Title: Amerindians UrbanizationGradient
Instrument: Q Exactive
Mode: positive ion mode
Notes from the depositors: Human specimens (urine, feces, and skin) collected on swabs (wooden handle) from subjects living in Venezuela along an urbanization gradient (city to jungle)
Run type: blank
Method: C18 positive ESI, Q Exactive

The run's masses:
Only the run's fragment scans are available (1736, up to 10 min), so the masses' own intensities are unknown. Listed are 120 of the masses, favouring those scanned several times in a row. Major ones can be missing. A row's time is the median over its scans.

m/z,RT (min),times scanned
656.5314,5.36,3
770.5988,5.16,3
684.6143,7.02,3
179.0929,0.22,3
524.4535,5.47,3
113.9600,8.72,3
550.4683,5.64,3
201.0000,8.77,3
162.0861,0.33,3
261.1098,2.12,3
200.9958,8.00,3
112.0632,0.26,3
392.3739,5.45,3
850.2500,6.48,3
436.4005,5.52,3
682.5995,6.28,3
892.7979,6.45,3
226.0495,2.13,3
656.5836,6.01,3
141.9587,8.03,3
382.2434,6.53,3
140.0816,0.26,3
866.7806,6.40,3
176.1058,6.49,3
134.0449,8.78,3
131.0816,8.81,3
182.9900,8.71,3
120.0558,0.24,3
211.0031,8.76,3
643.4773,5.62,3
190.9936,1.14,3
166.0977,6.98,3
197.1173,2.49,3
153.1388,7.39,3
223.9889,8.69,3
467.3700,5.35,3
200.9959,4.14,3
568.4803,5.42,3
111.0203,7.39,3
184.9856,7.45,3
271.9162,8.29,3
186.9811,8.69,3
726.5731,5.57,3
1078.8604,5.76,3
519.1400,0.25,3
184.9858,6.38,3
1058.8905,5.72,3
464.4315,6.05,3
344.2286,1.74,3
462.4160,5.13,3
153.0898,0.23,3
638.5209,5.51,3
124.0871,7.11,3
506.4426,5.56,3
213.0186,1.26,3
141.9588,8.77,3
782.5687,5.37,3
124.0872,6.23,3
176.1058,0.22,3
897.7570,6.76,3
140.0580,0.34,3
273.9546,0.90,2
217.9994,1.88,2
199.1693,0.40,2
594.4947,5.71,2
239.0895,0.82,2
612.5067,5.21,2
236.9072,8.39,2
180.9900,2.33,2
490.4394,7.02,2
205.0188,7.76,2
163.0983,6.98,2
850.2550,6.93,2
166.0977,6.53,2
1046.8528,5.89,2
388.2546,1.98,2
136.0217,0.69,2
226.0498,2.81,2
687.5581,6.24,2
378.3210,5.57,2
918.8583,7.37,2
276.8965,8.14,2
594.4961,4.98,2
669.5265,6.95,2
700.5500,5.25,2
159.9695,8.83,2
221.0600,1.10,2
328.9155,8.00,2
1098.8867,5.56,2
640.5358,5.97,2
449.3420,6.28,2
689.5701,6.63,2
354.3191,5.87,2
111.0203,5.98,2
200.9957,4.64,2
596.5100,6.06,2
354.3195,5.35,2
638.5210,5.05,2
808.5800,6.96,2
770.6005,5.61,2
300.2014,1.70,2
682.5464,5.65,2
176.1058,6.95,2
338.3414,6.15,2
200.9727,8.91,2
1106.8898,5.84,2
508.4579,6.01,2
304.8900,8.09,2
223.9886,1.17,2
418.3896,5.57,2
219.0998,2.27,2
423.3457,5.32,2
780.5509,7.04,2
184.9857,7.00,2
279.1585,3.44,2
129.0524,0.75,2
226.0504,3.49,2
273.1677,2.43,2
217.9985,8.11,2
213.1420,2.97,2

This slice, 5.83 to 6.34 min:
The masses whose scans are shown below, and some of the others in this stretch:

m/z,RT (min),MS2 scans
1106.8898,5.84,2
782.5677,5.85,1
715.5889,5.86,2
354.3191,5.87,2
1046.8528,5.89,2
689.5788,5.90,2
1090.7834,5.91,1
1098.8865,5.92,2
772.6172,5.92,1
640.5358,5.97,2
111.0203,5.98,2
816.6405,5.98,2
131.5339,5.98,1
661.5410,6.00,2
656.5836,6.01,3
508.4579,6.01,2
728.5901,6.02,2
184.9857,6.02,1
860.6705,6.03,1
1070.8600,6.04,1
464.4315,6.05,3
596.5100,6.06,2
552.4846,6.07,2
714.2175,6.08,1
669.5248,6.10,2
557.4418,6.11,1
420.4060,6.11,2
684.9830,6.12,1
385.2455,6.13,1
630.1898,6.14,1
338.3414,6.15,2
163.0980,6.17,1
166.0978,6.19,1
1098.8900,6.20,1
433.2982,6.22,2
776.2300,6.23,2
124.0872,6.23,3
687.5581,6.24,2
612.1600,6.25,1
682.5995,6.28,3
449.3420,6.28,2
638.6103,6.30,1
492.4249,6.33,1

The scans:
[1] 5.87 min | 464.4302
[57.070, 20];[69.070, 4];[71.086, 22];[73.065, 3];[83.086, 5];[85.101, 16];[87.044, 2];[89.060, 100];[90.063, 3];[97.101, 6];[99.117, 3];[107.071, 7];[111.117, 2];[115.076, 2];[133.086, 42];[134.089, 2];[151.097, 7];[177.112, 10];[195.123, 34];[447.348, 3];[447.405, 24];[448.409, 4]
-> Tentatively 2-[2-[2-(2-octadecoxyethoxy)ethoxy]ethoxy]ethanol, CCCCCCCCCCCCCCCCCCOCCOCCOCCOCCO or a related isomer (C26H54O5, [M+NH4]+). (p = 0.68).
Peak assignments:
  m/z 57.070 C4H9+
  m/z 71.086 C5H11+
  m/z 83.086 C6H11+
  m/z 85.101 C6H13+
  m/z 97.101 C7H13+
  m/z 107.071 C4H11O3+
  m/z 151.097 C6H15O4+
  m/z 195.123 C8H19O5+
  m/z 447.405 C26H55O5+ loss of NH3

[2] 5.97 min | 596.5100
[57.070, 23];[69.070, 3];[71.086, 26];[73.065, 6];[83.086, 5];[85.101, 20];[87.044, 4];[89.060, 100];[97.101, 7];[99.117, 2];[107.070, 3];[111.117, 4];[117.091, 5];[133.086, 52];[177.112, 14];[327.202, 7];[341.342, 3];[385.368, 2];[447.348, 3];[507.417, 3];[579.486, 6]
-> Tentatively CCCCCCCCCCCCCCCCCCOCCOCCOCCOCCOCCOCCOCCO or a related isomer (C32H66O8, [M+NH4]+). (p = 0.51). Class: Organooxygen compounds.
Peak assignments:
  m/z 57.070 C4H9+
  m/z 71.086 C5H11+
  m/z 73.065 C4H9O+
  m/z 83.086 C6H11+
  m/z 85.101 C6H13+
  m/z 87.044 C4H7O2+
  m/z 97.101 C7H13+
  m/z 117.091 C6H13O2+
  m/z 327.202 C14H31O8+
  m/z 579.486 C32H67O8+ loss of NH3

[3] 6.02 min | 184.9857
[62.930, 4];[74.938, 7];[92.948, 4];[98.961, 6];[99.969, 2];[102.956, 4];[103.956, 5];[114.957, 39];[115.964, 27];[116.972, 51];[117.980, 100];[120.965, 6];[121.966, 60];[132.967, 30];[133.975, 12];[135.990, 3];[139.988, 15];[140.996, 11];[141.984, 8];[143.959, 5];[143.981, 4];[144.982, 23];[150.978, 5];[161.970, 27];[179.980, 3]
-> Reads as inorganic or metal-containing ion. (p = 0.80)

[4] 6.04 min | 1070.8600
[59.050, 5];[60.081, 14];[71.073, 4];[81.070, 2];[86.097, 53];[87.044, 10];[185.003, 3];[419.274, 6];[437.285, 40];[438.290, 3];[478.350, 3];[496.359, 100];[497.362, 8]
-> Fragments with one fitting formula: 87.044 C4H7O2+, 86.097 C5H12N+, 60.081 C3H10N+, 59.050 C3H7O+.

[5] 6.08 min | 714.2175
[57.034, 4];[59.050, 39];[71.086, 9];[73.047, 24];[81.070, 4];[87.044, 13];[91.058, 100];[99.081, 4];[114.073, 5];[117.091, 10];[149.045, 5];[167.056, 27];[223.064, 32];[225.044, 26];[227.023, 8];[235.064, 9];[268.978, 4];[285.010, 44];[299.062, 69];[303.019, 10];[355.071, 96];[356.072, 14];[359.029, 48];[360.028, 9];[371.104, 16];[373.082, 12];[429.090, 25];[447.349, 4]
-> Reads as siloxane background ion. (p = 0.95)

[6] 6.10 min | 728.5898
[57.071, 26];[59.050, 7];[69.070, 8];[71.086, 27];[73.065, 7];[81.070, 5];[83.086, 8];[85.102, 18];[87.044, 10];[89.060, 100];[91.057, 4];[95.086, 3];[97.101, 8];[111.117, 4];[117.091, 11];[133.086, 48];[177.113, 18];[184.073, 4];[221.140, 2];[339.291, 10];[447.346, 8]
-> Tentatively CCCCCCCCCCCCCCCCCCOCCOCCOCCOCCOCCOCCOCCOCCOCCOCCO or a related isomer (C38H78O11, [M+NH4]+). (p = 0.68). Class: Organooxygen compounds.
Peak assignments:
  m/z 57.071 C4H9+
  m/z 59.050 C3H7O+
  m/z 69.070 C5H9+
  m/z 71.086 C5H11+
  m/z 73.065 C4H9O+
  m/z 81.070 C6H9+
  m/z 83.086 C6H11+
  m/z 85.102 C6H13+
  m/z 87.044 C4H7O2+
  m/z 97.101 C7H13+
  m/z 111.117 C8H15+
  m/z 117.091 C6H13O2+
  m/z 339.291 C21H39O3+

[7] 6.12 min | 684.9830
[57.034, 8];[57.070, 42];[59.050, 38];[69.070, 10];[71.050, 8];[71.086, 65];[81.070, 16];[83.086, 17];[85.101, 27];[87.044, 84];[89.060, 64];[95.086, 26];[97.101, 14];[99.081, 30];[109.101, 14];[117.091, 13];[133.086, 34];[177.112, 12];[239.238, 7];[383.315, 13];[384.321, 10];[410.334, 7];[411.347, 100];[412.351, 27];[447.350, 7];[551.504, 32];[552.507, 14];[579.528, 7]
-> Fragments with one fitting formula: 109.101 C8H13+, 97.101 C7H13+, 89.060 C4H9O2+, 87.044 C4H7O2+, 85.101 C6H13+, 83.086 C6H11+, 81.070 C6H9+, 71.086 C5H11+, 69.070 C5H9+, 59.050 C3H7O+, 57.070 C4H9+, 57.034 C3H5O+. Commonly read as 89.060 (polyethylene glycol unit), though other structures fit.

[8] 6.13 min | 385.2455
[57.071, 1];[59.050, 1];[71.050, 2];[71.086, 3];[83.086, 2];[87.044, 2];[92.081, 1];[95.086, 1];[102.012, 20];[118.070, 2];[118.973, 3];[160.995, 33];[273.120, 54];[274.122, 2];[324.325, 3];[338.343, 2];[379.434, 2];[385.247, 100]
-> Ion C19H37N4S2+, likely [M+H]+ of C19H36N4S2; structure open. (p = 0.83).
Peak assignments:
  m/z 71.086 C5H11+
  m/z 118.973 C2H3N2S2+
  m/z 273.120 C11H21N4S2+ loss of C8H16
  m/z 385.247 C19H37N4S2+ (precursor)
Possible structures for C19H36N4S2 [M+H]+ (probability):
  4,6-bis(octylsulfanyl)-1,3,5-triazin-2-amine, CCCCCCCCSc1nc(N)nc(SCCCCCCCC)n1 23%
  6-(dioctylamino)-1H-1,3,5-triazine-2,4-dithione, CCCCCCCCN(CCCCCCCC)c1nc(=S)[nH]c(=S)[nH]1 9%
  CCCCC(CC)CSc1nc(N)nc(SCC(CC)CCCC)n1 (in silico) 7%
  6-[bis(2-ethylhexyl)amino]-1H-1,3,5-triazine-2,4-dithione, CCCCC(CC)CN(CC(CC)CCCC)c1nc(=S)[nH]c(=S)[nH]1 3%
  not listed 58%

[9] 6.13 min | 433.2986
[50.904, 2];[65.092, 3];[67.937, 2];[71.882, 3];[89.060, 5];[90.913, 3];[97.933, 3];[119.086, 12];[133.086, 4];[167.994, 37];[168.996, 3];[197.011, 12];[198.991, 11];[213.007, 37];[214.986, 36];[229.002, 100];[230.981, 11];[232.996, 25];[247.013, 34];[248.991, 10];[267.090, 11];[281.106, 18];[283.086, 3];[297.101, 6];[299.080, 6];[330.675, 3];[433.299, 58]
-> Ion formula probably C26H41O5+. May be an in-source fragment. Much of the strong signal is not assigned to this ion.

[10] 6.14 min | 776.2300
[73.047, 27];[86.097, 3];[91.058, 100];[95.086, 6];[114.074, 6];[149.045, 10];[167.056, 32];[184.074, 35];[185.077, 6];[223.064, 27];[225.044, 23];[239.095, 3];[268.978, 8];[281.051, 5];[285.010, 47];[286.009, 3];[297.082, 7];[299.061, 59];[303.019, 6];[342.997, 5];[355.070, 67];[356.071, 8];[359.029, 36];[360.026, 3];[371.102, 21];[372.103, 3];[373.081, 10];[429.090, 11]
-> Reads as siloxane background ion. (p = 0.95)

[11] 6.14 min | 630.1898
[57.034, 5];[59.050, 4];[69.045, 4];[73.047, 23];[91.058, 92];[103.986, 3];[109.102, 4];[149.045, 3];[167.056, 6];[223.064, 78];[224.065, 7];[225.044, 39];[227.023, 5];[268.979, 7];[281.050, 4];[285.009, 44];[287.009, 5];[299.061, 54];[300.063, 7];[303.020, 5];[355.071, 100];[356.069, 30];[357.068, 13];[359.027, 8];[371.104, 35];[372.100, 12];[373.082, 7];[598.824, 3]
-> Reads as siloxane background ion. (p = 0.95)

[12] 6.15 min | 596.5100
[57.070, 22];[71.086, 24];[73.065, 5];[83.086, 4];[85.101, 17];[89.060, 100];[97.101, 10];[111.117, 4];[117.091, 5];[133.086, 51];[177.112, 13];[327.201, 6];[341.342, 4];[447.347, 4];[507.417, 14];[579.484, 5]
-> Tentatively CCCCCCCCCCCCCCCCCCOCCOCCOCCOCCOCCOCCOCCO or a related isomer (C32H66O8, [M+NH4]+). (p = 0.51).
Peak assignments:
  m/z 57.070 C4H9+
  m/z 71.086 C5H11+
  m/z 73.065 C4H9O+
  m/z 85.101 C6H13+
  m/z 97.101 C7H13+
  m/z 111.117 C8H15+
  m/z 117.091 C6H13O2+
  m/z 327.201 C14H31O8+
  m/z 579.484 C32H67O8+ loss of NH3

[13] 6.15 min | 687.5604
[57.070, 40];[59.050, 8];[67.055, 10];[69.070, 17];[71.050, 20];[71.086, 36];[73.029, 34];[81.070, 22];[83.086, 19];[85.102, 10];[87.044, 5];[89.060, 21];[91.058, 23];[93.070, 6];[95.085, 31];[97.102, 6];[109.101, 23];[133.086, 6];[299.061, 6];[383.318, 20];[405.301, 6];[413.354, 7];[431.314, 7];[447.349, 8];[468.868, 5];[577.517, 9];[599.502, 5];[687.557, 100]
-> Ion C41H76NaO6+, likely [M+Na]+ of C41H76O6; structure open. (p = 0.94). Class: Glycerolipids.
Peak assignments:
  m/z 57.070 C4H9+
  m/z 59.050 C3H7O+
  m/z 67.055 C5H7+
  m/z 69.070 C5H9+
  m/z 71.050 C4H7O+
  m/z 71.086 C5H11+
  m/z 73.029 C3H5O2+
  m/z 81.070 C6H9+
  m/z 83.086 C6H11+
  m/z 85.102 C6H13+
  m/z 87.044 C4H7O2+
  m/z 93.070 C7H9+
  m/z 95.085 C7H11+
  m/z 97.102 C7H13+
  m/z 109.101 C8H13+
  m/z 383.318 C23H43O4+
  m/z 431.314 C25H44NaO4+
  m/z 687.557 C41H76NaO6+ (precursor)

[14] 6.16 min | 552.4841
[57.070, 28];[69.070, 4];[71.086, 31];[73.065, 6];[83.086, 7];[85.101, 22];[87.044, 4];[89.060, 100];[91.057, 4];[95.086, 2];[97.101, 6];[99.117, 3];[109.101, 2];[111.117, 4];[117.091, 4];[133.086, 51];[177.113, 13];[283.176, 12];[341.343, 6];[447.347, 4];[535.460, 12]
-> Tentatively CCCCCCCCCCCCCCCCCCOCCOCCOCCOCCOCCOCCO or a related isomer (C30H62O7, [M+NH4]+). (p = 0.67). Class: Organooxygen compounds.
Peak assignments:
  m/z 57.070 C4H9+
  m/z 69.070 C5H9+
  m/z 71.086 C5H11+
  m/z 73.065 C4H9O+
  m/z 83.086 C6H11+
  m/z 85.101 C6H13+
  m/z 87.044 C4H7O2+
  m/z 97.101 C7H13+
  m/z 283.176 C12H27O7+
  m/z 535.460 C30H63O7+ loss of NH3

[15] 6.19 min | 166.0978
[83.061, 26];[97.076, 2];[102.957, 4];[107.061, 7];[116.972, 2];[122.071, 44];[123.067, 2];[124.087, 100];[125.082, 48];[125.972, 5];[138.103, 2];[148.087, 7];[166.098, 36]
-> Ion C8H12N3O+, likely [M+H]+ of C8H11N3O; structure open. (p = 0.88).
Peak assignments:
  m/z 83.061 C4H7N2+ loss of C4H5NO
  m/z 107.061 C6H7N2+ loss of C2H5NO
  m/z 122.071 C6H8N3+ loss of C2H4O
  m/z 124.087 C6H10N3+ loss of C2H2O
  m/z 148.087 C8H10N3+ loss of H2O
  m/z 166.098 C8H12N3O+ (precursor)
Possible structures for C8H11N3O [M+H]+ (probability):
  N-[(2-methylpyrimidin-4-yl)methyl]acetamide, CC(=O)NCc1ccnc(C)n1 5%
  CC(=O)Cc1cnc(C)nc1N (in silico) 5%
  Cc1ncc(CCC=O)c(N)n1 (in silico) 3%
  not listed 87%

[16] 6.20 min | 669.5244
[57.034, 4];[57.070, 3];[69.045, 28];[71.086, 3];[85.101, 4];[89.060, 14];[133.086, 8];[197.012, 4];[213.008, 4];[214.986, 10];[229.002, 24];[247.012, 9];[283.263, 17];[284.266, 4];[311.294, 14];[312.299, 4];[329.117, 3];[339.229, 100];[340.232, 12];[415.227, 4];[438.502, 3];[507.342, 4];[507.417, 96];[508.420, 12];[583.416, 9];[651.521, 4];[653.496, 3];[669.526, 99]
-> Fragments with one fitting formula: 89.060 C4H9O2+, 69.045 C3H5N2+.

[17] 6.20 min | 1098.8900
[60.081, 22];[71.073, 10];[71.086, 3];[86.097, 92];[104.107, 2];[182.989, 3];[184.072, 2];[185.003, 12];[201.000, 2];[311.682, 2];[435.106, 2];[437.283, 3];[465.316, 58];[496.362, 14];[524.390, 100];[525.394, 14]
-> Ion formula probably C68H116N5O6+. This ion alone may not settle the call. (p = 0.84).
Peak assignments:
  m/z 60.081 C3H10N+
  m/z 86.097 C5H12N+

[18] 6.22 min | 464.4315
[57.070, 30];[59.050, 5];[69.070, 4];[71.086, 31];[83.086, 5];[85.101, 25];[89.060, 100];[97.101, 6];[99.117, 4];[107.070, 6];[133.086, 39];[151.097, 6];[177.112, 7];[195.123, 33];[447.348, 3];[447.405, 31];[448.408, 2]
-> Tentatively 2-[2-[2-(2-octadecoxyethoxy)ethoxy]ethoxy]ethanol, CCCCCCCCCCCCCCCCCCOCCOCCOCCOCCO or a related isomer (C26H54O5, [M+NH4]+). (p = 0.67). Class: Organooxygen compounds.
Peak assignments:
  m/z 57.070 C4H9+
  m/z 59.050 C3H7O+
  m/z 71.086 C5H11+
  m/z 83.086 C6H11+
  m/z 85.101 C6H13+
  m/z 97.101 C7H13+
  m/z 107.070 C4H11O3+
  m/z 151.097 C6H15O4+
  m/z 195.123 C8H19O5+
  m/z 447.405 C26H55O5+ loss of NH3

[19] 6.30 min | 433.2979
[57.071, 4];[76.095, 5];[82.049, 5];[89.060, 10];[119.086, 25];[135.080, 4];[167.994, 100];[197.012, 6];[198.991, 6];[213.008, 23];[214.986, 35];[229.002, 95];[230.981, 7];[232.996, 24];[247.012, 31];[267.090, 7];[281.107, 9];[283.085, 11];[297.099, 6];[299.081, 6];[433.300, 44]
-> Fragments with one fitting formula: 119.086 C9H11+, 89.060 C4H9O2+.

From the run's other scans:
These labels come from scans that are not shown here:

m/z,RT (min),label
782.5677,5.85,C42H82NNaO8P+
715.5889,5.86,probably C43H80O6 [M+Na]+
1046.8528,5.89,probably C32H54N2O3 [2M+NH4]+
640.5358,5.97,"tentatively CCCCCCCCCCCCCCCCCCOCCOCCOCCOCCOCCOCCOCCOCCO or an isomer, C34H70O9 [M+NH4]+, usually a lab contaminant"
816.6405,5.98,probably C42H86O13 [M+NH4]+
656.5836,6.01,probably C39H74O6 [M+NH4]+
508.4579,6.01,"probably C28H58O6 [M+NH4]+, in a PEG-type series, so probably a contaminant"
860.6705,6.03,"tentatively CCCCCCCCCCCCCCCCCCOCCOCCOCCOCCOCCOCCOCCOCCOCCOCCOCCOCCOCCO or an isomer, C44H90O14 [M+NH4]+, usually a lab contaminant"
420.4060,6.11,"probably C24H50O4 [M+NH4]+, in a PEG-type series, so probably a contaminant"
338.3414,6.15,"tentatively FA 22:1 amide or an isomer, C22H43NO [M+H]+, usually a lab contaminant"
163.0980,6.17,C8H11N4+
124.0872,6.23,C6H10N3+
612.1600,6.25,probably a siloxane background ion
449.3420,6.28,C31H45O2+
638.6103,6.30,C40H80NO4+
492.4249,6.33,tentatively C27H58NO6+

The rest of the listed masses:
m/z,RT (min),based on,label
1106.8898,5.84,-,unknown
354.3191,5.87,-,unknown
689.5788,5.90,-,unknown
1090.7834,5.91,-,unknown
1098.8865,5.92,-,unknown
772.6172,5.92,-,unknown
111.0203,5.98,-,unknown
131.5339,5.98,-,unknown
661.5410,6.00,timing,probably [M+Na]+ of the molecule that gives 656.5836 (C39H74O6)
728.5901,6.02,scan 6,"tentatively CCCCCCCCCCCCCCCCCCOCCOCCOCCOCCOCCOCCOCCOCCOCCOCCO or an isomer, C38H78O11 [M+NH4]+, usually a lab contaminant"
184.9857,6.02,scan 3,probably an inorganic or metal-containing ion
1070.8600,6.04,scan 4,unknown
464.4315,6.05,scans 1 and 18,"tentatively 2-[2-[2-(2-octadecoxyethoxy)ethoxy]ethoxy]ethanol or an isomer, C26H54O5 [M+NH4]+, usually a lab contaminant"
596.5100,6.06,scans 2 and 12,"tentatively CCCCCCCCCCCCCCCCCCOCCOCCOCCOCCOCCOCCOCCO or an isomer, C32H66O8 [M+NH4]+, usually a lab contaminant"
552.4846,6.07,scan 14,"tentatively CCCCCCCCCCCCCCCCCCOCCOCCOCCOCCOCCOCCO or an isomer, C30H62O7 [M+NH4]+, usually a lab contaminant"
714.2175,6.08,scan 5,probably a siloxane background ion
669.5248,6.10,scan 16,unknown
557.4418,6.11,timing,"probably [M+Na]+ of the molecule that gives 552.4846 (tentatively CCCCCCCCCCCCCCCCCCOCCOCCOCCOCCOCCOCCO or an isomer), usually a lab contaminant"
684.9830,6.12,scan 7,unknown
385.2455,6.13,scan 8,probably C19H36N4S2 [M+H]+
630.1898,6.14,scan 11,probably a siloxane background ion
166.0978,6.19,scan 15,probably C8H11N3O [M+H]+
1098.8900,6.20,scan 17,tentatively C68H116N5O6+
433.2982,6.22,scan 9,tentatively C26H41O5+ (the spectrum may be mixed)
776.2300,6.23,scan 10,probably a siloxane background ion
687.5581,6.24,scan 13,probably C41H76O6 [M+Na]+
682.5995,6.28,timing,probably [M+NH4]+ of the molecule that gives 687.5581 (C41H76O6)

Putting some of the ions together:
- At 6.01 min, 2 masses probably come from one molecule, C39H74O6: 656.5836 [M+NH4]+ and 661.5410 [M+Na]+.
- At 6.07 min, 2 masses probably come from one molecule, tentatively CCCCCCCCCCCCCCCCCCOCCOCCOCCOCCOCCOCCO or an isomer (C30H62O7), usually a lab contaminant: 552.4846 [M+NH4]+ and 557.4418 [M+Na]+.
- At 6.24 min, 2 masses probably come from one molecule, C41H76O6: 687.5581 [M+Na]+ and 682.5995 [M+NH4]+.